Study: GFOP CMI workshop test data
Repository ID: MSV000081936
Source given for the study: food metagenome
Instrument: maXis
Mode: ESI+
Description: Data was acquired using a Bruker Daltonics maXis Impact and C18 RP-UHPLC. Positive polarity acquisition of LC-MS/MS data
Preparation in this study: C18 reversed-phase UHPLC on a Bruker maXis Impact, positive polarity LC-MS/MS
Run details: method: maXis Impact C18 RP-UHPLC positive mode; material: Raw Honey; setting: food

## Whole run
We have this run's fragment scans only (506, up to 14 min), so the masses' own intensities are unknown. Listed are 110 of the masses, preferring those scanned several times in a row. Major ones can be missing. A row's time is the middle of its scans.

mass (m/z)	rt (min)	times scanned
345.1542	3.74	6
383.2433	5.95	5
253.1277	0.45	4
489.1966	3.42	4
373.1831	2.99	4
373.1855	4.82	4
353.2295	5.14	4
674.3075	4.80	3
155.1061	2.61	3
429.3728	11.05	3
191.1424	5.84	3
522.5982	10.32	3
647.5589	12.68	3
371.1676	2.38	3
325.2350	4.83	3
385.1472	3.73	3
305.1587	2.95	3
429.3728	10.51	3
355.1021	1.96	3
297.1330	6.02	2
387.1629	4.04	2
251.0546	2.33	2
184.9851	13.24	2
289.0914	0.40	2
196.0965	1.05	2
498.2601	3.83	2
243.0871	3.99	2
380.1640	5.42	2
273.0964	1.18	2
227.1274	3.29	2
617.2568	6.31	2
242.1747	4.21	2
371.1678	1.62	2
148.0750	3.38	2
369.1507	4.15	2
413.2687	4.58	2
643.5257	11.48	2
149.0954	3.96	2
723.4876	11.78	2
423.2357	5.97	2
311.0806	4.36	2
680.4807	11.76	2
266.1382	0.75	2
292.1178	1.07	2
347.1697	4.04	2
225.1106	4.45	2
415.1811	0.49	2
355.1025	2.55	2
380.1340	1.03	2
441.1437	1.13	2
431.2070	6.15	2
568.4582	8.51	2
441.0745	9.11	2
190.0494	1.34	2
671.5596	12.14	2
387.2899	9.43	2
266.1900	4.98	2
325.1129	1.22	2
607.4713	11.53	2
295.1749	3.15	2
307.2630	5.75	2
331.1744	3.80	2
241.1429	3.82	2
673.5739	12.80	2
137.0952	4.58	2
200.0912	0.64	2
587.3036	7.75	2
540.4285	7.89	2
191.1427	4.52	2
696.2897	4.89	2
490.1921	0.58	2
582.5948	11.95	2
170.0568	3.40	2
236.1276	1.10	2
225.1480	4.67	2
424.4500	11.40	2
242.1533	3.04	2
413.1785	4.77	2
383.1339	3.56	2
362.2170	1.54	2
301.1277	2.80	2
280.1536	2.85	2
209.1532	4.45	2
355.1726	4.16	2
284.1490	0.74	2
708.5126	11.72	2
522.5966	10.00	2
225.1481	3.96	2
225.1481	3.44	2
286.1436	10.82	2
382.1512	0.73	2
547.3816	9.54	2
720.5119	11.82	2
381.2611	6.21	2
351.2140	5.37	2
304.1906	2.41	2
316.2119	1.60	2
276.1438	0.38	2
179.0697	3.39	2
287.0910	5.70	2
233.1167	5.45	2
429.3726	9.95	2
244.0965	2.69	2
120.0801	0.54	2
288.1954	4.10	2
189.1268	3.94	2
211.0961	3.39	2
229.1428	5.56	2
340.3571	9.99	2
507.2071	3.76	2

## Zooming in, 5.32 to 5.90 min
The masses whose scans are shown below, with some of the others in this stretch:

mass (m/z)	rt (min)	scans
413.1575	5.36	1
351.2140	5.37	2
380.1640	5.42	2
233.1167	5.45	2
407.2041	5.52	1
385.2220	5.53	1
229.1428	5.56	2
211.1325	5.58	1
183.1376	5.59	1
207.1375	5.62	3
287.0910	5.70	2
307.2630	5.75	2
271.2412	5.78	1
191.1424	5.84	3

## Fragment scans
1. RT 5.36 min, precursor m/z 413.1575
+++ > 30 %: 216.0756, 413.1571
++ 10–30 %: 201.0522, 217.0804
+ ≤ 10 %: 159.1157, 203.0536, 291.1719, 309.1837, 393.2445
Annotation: Likely formula C21H26O7 ([M+Na]+, ion C21H26NaO7+). Confidence 0.94.
Fragment ions: m/z 413.1571 C21H26NaO7+ (precursor); m/z 291.1719 C19H24NaO+; m/z 216.0756 C11H13NaO3+•; m/z 203.0536 C8H11O6+; m/z 201.0522 C10H10NaO3+; m/z 159.1157 C12H15+
Structure candidates for C21H26O7 [M+Na]+, most likely first: C=CCc1cc(OC)c(OC(CO)C(O)c2ccc(O)c(OC)c2)c(OC)c1 (in silico) 7%; C=CCc1cc(OC)c(OC(C)C(O)c2cc(O)c(O)c(OC)c2)c(OC)c1 (in silico) 6%; not listed 87%

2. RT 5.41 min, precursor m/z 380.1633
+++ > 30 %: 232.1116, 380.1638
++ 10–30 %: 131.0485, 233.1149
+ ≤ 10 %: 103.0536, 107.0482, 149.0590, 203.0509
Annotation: Likely formula C26H22NO2 ([M]+, ion C26H22NO2+). Confidence 0.72.
Fragment ions: m/z 380.1638 C26H22NO2+ (precursor); m/z 232.1116 C17H14N+; m/z 131.0485 C9H7O+; m/z 107.0482 C7H7O+; m/z 103.0536 C8H7+
Structure candidates for C26H22NO2 [M]+, most likely first: O=C(O)C(Cc1ccccc1)[n+]1cc(-c2ccccc2)cc(-c2ccccc2)c1 (in silico) 7%; O=C(O)C(Cc1ccccc1)[n+]1c(-c2ccccc2)cccc1-c1ccccc1 (in silico) 5%; not listed 88%

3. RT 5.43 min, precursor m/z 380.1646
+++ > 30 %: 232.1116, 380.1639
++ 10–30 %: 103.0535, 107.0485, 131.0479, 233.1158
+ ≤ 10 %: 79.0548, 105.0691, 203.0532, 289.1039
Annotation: Likely formula C26H22NO2 ([M]+, ion C26H22NO2+). Confidence 0.72.
Fragment ions: m/z 380.1639 C26H22NO2+ (precursor); m/z 232.1116 C17H14N+; m/z 131.0479 C9H7O+; m/z 107.0485 C7H7O+; m/z 105.0691 C8H9+; m/z 103.0535 C8H7+
Structure candidates for C26H22NO2 [M]+, most likely first: O=C(O)C(Cc1ccccc1)[n+]1cc(-c2ccccc2)cc(-c2ccccc2)c1 (in silico) 7%; O=C(O)C(Cc1ccccc1)[n+]1c(-c2ccccc2)cccc1-c1ccccc1 (in silico) 5%; not listed 88%

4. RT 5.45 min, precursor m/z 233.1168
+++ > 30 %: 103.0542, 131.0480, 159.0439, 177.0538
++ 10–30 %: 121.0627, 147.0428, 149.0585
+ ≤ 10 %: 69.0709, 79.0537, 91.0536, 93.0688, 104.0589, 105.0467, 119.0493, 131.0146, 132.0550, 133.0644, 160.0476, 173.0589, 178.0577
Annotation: Ion formula C14H17O3+; adduct and structure open. Confidence 1.00.
Fragment ions: m/z 177.0538 C10H9O3+ (loss of C4H8); m/z 173.0589 C11H9O2+ (loss of C3H8O); m/z 159.0439 C10H7O2+ (loss of C4H10O); m/z 149.0585 C9H9O2+ (loss of C5H8O); m/z 147.0428 C9H7O2+ (loss of C5H10O); m/z 131.0480 C9H7O+; m/z 119.0493 C8H7O+; m/z 103.0542 C8H7+; m/z 93.0688 C7H9+; m/z 91.0536 C7H7+; m/z 79.0537 C6H7+

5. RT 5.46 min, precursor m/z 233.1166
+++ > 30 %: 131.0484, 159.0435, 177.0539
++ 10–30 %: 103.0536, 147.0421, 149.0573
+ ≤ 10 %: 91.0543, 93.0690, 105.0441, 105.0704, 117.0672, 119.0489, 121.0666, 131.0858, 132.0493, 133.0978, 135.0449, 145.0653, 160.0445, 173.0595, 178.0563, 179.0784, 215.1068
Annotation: Likely formula C14H16O3 ([M+H]+, ion C14H17O3+). Confidence 0.89.
Fragment ions: m/z 177.0539 C10H9O3+ (loss of C4H8); m/z 173.0595 C11H9O2+ (loss of C3H8O); m/z 159.0435 C10H7O2+ (loss of C4H10O); m/z 131.0484 C9H7O+; m/z 119.0489 C8H7O+; m/z 103.0536 C8H7+; m/z 93.0690 C7H9+; m/z 91.0543 C7H7+

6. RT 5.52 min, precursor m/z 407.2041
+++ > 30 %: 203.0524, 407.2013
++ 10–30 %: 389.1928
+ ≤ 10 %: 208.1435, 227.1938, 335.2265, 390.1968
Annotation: Tentative composition C20H32NaO7+. Confidence 0.71.
Fragment ions: m/z 407.2013 C20H32NaO7+ (precursor); m/z 389.1928 C20H30NaO6+ (loss of H2O); m/z 203.0524 C6H12NaO6+

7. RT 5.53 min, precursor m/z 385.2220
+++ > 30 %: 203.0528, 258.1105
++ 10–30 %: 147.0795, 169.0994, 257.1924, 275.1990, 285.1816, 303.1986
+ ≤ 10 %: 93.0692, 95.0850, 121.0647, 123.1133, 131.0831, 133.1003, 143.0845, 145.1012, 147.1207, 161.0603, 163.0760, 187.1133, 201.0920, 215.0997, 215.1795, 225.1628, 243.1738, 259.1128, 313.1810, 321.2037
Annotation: Tentative composition C20H33O7+. Another ion of the same compound would help confirm this. Some main peaks are unassigned, so the spectrum may be mixed.

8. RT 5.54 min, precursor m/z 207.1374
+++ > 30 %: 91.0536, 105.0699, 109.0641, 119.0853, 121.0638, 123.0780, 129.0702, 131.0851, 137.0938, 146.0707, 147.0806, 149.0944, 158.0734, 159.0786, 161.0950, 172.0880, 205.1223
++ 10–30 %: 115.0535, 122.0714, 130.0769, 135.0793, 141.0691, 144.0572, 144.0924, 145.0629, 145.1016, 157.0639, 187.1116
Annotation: Likely formula C13H18O2 ([M+H]+, ion C13H19O2+).

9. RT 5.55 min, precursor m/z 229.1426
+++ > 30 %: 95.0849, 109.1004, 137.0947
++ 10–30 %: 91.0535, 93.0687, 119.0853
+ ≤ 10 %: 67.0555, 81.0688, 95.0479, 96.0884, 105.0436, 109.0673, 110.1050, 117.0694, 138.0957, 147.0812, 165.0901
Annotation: Likely formula C12H20O4 ([M+H]+, ion C12H21O4+). Confidence 0.97.
Fragment ions: m/z 165.0901 C10H13O2+; m/z 137.0947 C9H13O+ (loss of C3H8O3); m/z 119.0853 C9H11+; m/z 109.1004 C8H13+; m/z 95.0849 C7H11+; m/z 95.0479 C6H7O+; m/z 93.0687 C7H9+; m/z 91.0535 C7H7+

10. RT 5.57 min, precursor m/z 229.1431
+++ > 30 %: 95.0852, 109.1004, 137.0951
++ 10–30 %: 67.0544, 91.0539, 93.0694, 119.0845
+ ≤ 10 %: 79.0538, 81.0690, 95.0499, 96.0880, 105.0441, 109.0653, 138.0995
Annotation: Likely formula C12H20O4 ([M+H]+, ion C12H21O4+). Confidence 0.97.
Fragment ions: m/z 137.0951 C9H13O+ (loss of C3H8O3); m/z 119.0845 C9H11+; m/z 109.1004 C8H13+; m/z 95.0852 C7H11+; m/z 93.0694 C7H9+; m/z 91.0539 C7H7+; m/z 81.0690 C6H9+; m/z 67.0544 C5H7+

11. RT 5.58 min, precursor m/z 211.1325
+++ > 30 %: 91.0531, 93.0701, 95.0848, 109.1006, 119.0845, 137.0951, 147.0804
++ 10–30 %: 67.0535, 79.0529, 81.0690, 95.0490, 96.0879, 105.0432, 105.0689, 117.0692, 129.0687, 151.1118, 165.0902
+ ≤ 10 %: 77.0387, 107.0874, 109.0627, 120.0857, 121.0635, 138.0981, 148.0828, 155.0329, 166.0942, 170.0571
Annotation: Elutes with scan 9, and the two masses fit one molecule, C12H20O4, as [M+H]+ there and [M+H-H2O]+ here. The ion is then C12H19O3+.
Fragment ions: m/z 165.0902 C10H13O2+ (loss of C2H6O); m/z 151.1118 C10H15O+ (loss of C2H4O2); m/z 147.0804 C10H11O+; m/z 137.0951 C9H13O+ (loss of C3H6O2); m/z 129.0687 C10H9+; m/z 121.0635 C8H9O+ (loss of C4H10O2); m/z 119.0845 C9H11+ (loss of C3H8O3); m/z 117.0692 C9H9+; m/z 109.1006 C8H13+; m/z 105.0689 C8H9+; m/z 95.0848 C7H11+; m/z 95.0490 C6H7O+; m/z 93.0701 C7H9+; m/z 91.0531 C7H7+; m/z 81.0690 C6H9+; m/z 79.0529 C6H7+; m/z 77.0387 C6H5+; m/z 67.0535 C5H7+

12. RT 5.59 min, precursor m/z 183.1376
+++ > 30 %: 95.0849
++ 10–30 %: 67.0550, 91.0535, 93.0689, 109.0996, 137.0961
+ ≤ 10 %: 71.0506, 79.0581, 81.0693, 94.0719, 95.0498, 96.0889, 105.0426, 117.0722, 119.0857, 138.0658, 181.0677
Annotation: Tentative composition C11H19O2+. The call may need more than this one scan. Confidence 0.59.
Fragment ions: m/z 137.0961 C9H13O+ (loss of C2H6O); m/z 119.0857 C9H11+; m/z 95.0849 C7H11+ (loss of C4H8O2); m/z 93.0689 C7H9+ (loss of C4H10O2); m/z 91.0535 C7H7+; m/z 81.0693 C6H9+

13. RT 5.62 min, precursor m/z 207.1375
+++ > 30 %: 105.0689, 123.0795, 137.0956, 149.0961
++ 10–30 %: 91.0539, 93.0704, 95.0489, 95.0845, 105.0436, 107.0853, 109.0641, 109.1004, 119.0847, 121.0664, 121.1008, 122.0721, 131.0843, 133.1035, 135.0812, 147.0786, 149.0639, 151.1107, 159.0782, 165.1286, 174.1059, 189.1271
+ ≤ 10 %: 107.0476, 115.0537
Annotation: Likely formula C13H18O2 ([M+H]+, ion C13H19O2+). Confidence 0.78.
Fragment ions: m/z 189.1271 C13H17O+ (loss of H2O); m/z 151.1107 C10H15O+ (loss of C3H4O); m/z 149.0961 C10H13O+ (loss of C3H6O); m/z 137.0956 C9H13O+ (loss of C4H6O); m/z 131.0843 C10H11+ (loss of C3H8O2); m/z 123.0795 C8H11O+ (loss of C5H8O); m/z 122.0721 C8H10O+•; m/z 121.1008 C9H13+ (loss of C4H6O2); m/z 119.0847 C9H11+ (loss of C4H8O2); m/z 109.1004 C8H13+ (loss of C5H6O2); m/z 109.0641 C7H9O+ (loss of C6H10O); m/z 107.0853 C8H11+; m/z 105.0689 C8H9+; m/z 95.0845 C7H11+; m/z 95.0489 C6H7O+; m/z 93.0704 C7H9+; m/z 91.0539 C7H7+
Structure candidates for C13H18O2 [M+H]+, most likely first: 4-Oxo-b-ionone, CC(=O)C=CC1=C(C)C(=O)CCC1(C)C 6%; 3,5,5-trimethyl-4-[(E)-3-oxobut-1-enyl]cyclohex-3-en-1-one, CC(=O)C=CC1=C(C)CC(=O)CC1(C)C 4%; not listed 90%

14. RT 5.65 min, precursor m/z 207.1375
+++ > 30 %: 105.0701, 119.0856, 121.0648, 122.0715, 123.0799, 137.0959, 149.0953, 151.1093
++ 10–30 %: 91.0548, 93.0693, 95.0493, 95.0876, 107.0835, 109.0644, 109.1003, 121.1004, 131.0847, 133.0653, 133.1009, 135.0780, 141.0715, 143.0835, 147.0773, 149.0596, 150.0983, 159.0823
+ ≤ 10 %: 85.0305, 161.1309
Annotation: Likely formula C13H18O2 ([M+H]+, ion C13H19O2+). Confidence 0.81.
Fragment ions: m/z 161.1309 C12H17+ (loss of CH2O2); m/z 149.0953 C10H13O+ (loss of C3H6O); m/z 149.0596 C9H9O2+ (loss of C4H10); m/z 137.0959 C9H13O+ (loss of C4H6O); m/z 133.1009 C10H13+ (loss of C3H6O2); m/z 131.0847 C10H11+ (loss of C3H8O2); m/z 123.0799 C8H11O+ (loss of C5H8O); m/z 122.0715 C8H10O+•; m/z 121.1004 C9H13+ (loss of C4H6O2); m/z 121.0648 C8H9O+ (loss of C5H10O); m/z 119.0856 C9H11+ (loss of C4H8O2); m/z 109.1003 C8H13+ (loss of C5H6O2); m/z 109.0644 C7H9O+ (loss of C6H10O); m/z 105.0701 C8H9+; m/z 95.0493 C6H7O+; m/z 93.0693 C7H9+

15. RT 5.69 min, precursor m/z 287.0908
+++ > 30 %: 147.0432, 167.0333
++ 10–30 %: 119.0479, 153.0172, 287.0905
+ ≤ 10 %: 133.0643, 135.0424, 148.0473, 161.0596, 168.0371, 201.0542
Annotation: Level 2: Sakuranetin | C16H14O5 | [M+H]+ | COc1cc(O)c2c(c1)OC(c1ccc(O)cc1)CC2=O. Class: Phenylpropanoids and polyketides > Flavonoids.
Fragment ions: m/z 287.0905 C16H15O5+ (precursor); m/z 167.0333 C8H7O4+; m/z 147.0432 C9H7O2+; m/z 119.0479 C8H7O+

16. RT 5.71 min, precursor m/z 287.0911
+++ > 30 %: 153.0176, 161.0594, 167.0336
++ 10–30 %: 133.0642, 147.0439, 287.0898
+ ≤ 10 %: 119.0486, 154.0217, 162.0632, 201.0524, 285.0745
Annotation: [M+H]+, C16H14O5, COc1ccc(C2CC(=O)c3c(O)cc(O)cc3O2)cc1, isosakuranetin [level 2]. (Flavonoids).
Fragment ions: m/z 287.0898 C16H15O5+ (precursor); m/z 167.0336 C8H7O4+; m/z 161.0594 C10H9O2+; m/z 153.0176 C7H5O4+; m/z 147.0439 C9H7O2+; m/z 133.0642 C9H9O+; m/z 119.0486 C8H7O+

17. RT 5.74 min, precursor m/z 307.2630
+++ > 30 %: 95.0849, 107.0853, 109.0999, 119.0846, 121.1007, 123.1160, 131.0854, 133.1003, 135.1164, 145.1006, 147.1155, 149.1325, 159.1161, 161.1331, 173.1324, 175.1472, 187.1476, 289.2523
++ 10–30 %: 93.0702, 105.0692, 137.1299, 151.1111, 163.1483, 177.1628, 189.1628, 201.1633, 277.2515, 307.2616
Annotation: Ion formula C20H35O2+; adduct and structure open. Confidence 1.00.
Fragment ions: m/z 307.2616 C20H35O2+ (precursor); m/z 289.2523 C20H33O+ (loss of H2O); m/z 277.2515 C19H33O+ (loss of CH2O); m/z 189.1628 C14H21+; m/z 177.1628 C13H21+; m/z 175.1472 C13H19+; m/z 163.1483 C12H19+; m/z 159.1161 C12H15+; m/z 151.1111 C10H15O+; m/z 149.1325 C11H17+; m/z 147.1155 C11H15+; m/z 145.1006 C11H13+; m/z 135.1164 C10H15+; m/z 133.1003 C10H13+; m/z 131.0854 C10H11+; m/z 123.1160 C9H15+; m/z 121.1007 C9H13+; m/z 119.0846 C9H11+; m/z 109.0999 C8H13+; m/z 107.0853 C8H11+; m/z 105.0692 C8H9+; m/z 95.0849 C7H11+; m/z 93.0702 C7H9+

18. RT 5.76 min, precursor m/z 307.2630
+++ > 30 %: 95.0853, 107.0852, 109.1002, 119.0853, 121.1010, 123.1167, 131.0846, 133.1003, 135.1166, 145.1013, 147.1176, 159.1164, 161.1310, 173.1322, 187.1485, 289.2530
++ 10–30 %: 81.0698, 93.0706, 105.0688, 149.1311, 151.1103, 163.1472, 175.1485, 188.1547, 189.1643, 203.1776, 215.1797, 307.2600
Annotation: Likely formula C20H34O2 ([M+H]+, ion C20H35O2+). Confidence 0.77.
Fragment ions: m/z 307.2600 C20H35O2+ (precursor); m/z 289.2530 C20H33O+ (loss of H2O); m/z 203.1776 C15H23+; m/z 163.1472 C12H19+; m/z 161.1310 C12H17+; m/z 159.1164 C12H15+; m/z 151.1103 C10H15O+; m/z 149.1311 C11H17+; m/z 145.1013 C11H13+; m/z 135.1166 C10H15+; m/z 133.1003 C10H13+; m/z 131.0846 C10H11+; m/z 123.1167 C9H15+; m/z 121.1010 C9H13+; m/z 119.0853 C9H11+; m/z 109.1002 C8H13+; m/z 107.0852 C8H11+; m/z 105.0688 C8H9+; m/z 95.0853 C7H11+; m/z 81.0698 C6H9+

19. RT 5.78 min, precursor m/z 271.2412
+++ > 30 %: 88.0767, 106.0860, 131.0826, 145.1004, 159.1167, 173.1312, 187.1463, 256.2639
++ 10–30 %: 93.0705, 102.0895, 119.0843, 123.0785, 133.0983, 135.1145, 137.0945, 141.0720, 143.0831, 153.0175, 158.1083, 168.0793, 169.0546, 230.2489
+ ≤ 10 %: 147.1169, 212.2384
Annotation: Tentative composition C20H31+. Some main peaks are unassigned, so the spectrum may be mixed.

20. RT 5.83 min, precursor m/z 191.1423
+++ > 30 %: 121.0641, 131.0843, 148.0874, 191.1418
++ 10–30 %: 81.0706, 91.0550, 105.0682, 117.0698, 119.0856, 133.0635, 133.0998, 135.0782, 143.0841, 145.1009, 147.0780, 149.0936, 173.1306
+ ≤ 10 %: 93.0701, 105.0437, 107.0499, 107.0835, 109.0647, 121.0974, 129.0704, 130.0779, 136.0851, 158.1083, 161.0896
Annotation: Ion formula C13H19O+; adduct and structure open. Confidence 0.99.
Fragment ions: m/z 191.1418 C13H19O+ (precursor); m/z 173.1306 C13H17+ (loss of H2O); m/z 158.1083 C12H14+•; m/z 148.0874 C10H12O+•; m/z 145.1009 C11H13+ (loss of C2H6O); m/z 143.0841 C11H11+; m/z 133.0998 C10H13+ (loss of C3H6O); m/z 133.0635 C9H9O+ (loss of C4H10); m/z 131.0843 C10H11+ (loss of C3H8O); m/z 130.0779 C10H10+•; m/z 121.0641 C8H9O+ (loss of C5H10); m/z 119.0856 C9H11+ (loss of C4H8O); m/z 117.0698 C9H9+ (loss of C4H10O); m/z 109.0647 C7H9O+ (loss of C6H10); m/z 93.0701 C7H9+ (loss of C6H10O)

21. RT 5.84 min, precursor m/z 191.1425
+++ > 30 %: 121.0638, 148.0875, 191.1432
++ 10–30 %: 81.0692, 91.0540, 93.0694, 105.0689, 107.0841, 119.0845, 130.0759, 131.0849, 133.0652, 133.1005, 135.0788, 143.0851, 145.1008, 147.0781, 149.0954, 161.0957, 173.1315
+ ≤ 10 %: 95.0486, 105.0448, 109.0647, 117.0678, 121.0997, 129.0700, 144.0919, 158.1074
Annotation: Ion formula C13H19O+; adduct and structure open. Confidence 0.99.
Fragment ions: m/z 191.1432 C13H19O+ (precursor); m/z 173.1315 C13H17+ (loss of H2O); m/z 161.0957 C11H13O+ (loss of C2H6); m/z 158.1074 C12H14+•; m/z 149.0954 C10H13O+ (loss of C3H6); m/z 148.0875 C10H12O+•; m/z 145.1008 C11H13+ (loss of C2H6O); m/z 144.0919 C11H12+•; m/z 143.0851 C11H11+; m/z 135.0788 C9H11O+ (loss of C4H8); m/z 133.1005 C10H13+ (loss of C3H6O); m/z 131.0849 C10H11+ (loss of C3H8O); m/z 129.0700 C10H9+; m/z 121.0997 C9H13+ (loss of C4H6O); m/z 121.0638 C8H9O+ (loss of C5H10); m/z 119.0845 C9H11+ (loss of C4H8O); m/z 109.0647 C7H9O+ (loss of C6H10); m/z 107.0841 C8H11+ (loss of C5H8O); m/z 105.0689 C8H9+ (loss of C5H10O); m/z 95.0486 C6H7O+ (loss of C7H12); m/z 93.0694 C7H9+ (loss of C6H10O); m/z 91.0540 C7H7+; m/z 81.0692 C6H9+

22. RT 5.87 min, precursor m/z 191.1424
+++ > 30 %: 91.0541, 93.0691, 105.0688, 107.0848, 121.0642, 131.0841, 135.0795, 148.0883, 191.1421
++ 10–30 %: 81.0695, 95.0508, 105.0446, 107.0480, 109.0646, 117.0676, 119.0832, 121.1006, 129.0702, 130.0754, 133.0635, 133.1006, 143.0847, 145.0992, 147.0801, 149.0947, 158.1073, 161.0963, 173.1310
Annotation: Ion formula C13H19O+; adduct and structure open. Confidence 0.99.
Fragment ions: m/z 191.1421 C13H19O+ (precursor); m/z 173.1310 C13H17+ (loss of H2O); m/z 161.0963 C11H13O+ (loss of C2H6); m/z 149.0947 C10H13O+ (loss of C3H6); m/z 148.0883 C10H12O+•; m/z 147.0801 C10H11O+ (loss of C3H8); m/z 143.0847 C11H11+; m/z 135.0795 C9H11O+ (loss of C4H8); m/z 133.1006 C10H13+ (loss of C3H6O); m/z 133.0635 C9H9O+ (loss of C4H10); m/z 131.0841 C10H11+ (loss of C3H8O); m/z 129.0702 C10H9+; m/z 121.1006 C9H13+ (loss of C4H6O); m/z 121.0642 C8H9O+ (loss of C5H10); m/z 109.0646 C7H9O+ (loss of C6H10); m/z 107.0848 C8H11+ (loss of C5H8O); m/z 107.0480 C7H7O+ (loss of C6H12); m/z 105.0688 C8H9+ (loss of C5H10O); m/z 93.0691 C7H9+ (loss of C6H10O); m/z 91.0541 C7H7+; m/z 81.0695 C6H9+

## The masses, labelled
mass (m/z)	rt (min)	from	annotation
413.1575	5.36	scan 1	probably C21H26O7 [M+Na]+
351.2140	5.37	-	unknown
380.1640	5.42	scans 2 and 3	probably C26H22NO2 [M]+
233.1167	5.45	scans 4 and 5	probably C14H16O3 [M+H]+
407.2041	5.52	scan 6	tentatively C20H32NaO7+
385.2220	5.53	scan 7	tentatively C20H33O7+ (the spectrum may be mixed)
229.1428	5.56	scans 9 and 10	probably C12H20O4 [M+H]+
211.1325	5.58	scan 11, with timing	probably [M+H-H2O]+ of the molecule that gives 229.1428 (C12H20O4)
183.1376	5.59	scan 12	tentatively C11H19O2+
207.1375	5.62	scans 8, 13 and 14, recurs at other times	probably C13H18O2 [M+H]+ (perhaps background, or a peak's tail)
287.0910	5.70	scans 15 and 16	putatively Sakuranetin, C16H14O5 [M+H]+
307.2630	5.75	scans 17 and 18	probably C20H34O2 [M+H]+
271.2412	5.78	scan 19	tentatively C20H31+ (the spectrum may be mixed)
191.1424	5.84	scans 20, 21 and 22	C13H19O+

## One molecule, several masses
- At 5.56 min, 2 masses probably come from one molecule, C12H20O4: 229.1428 [M+H]+ and 211.1325 [M+H-H2O]+.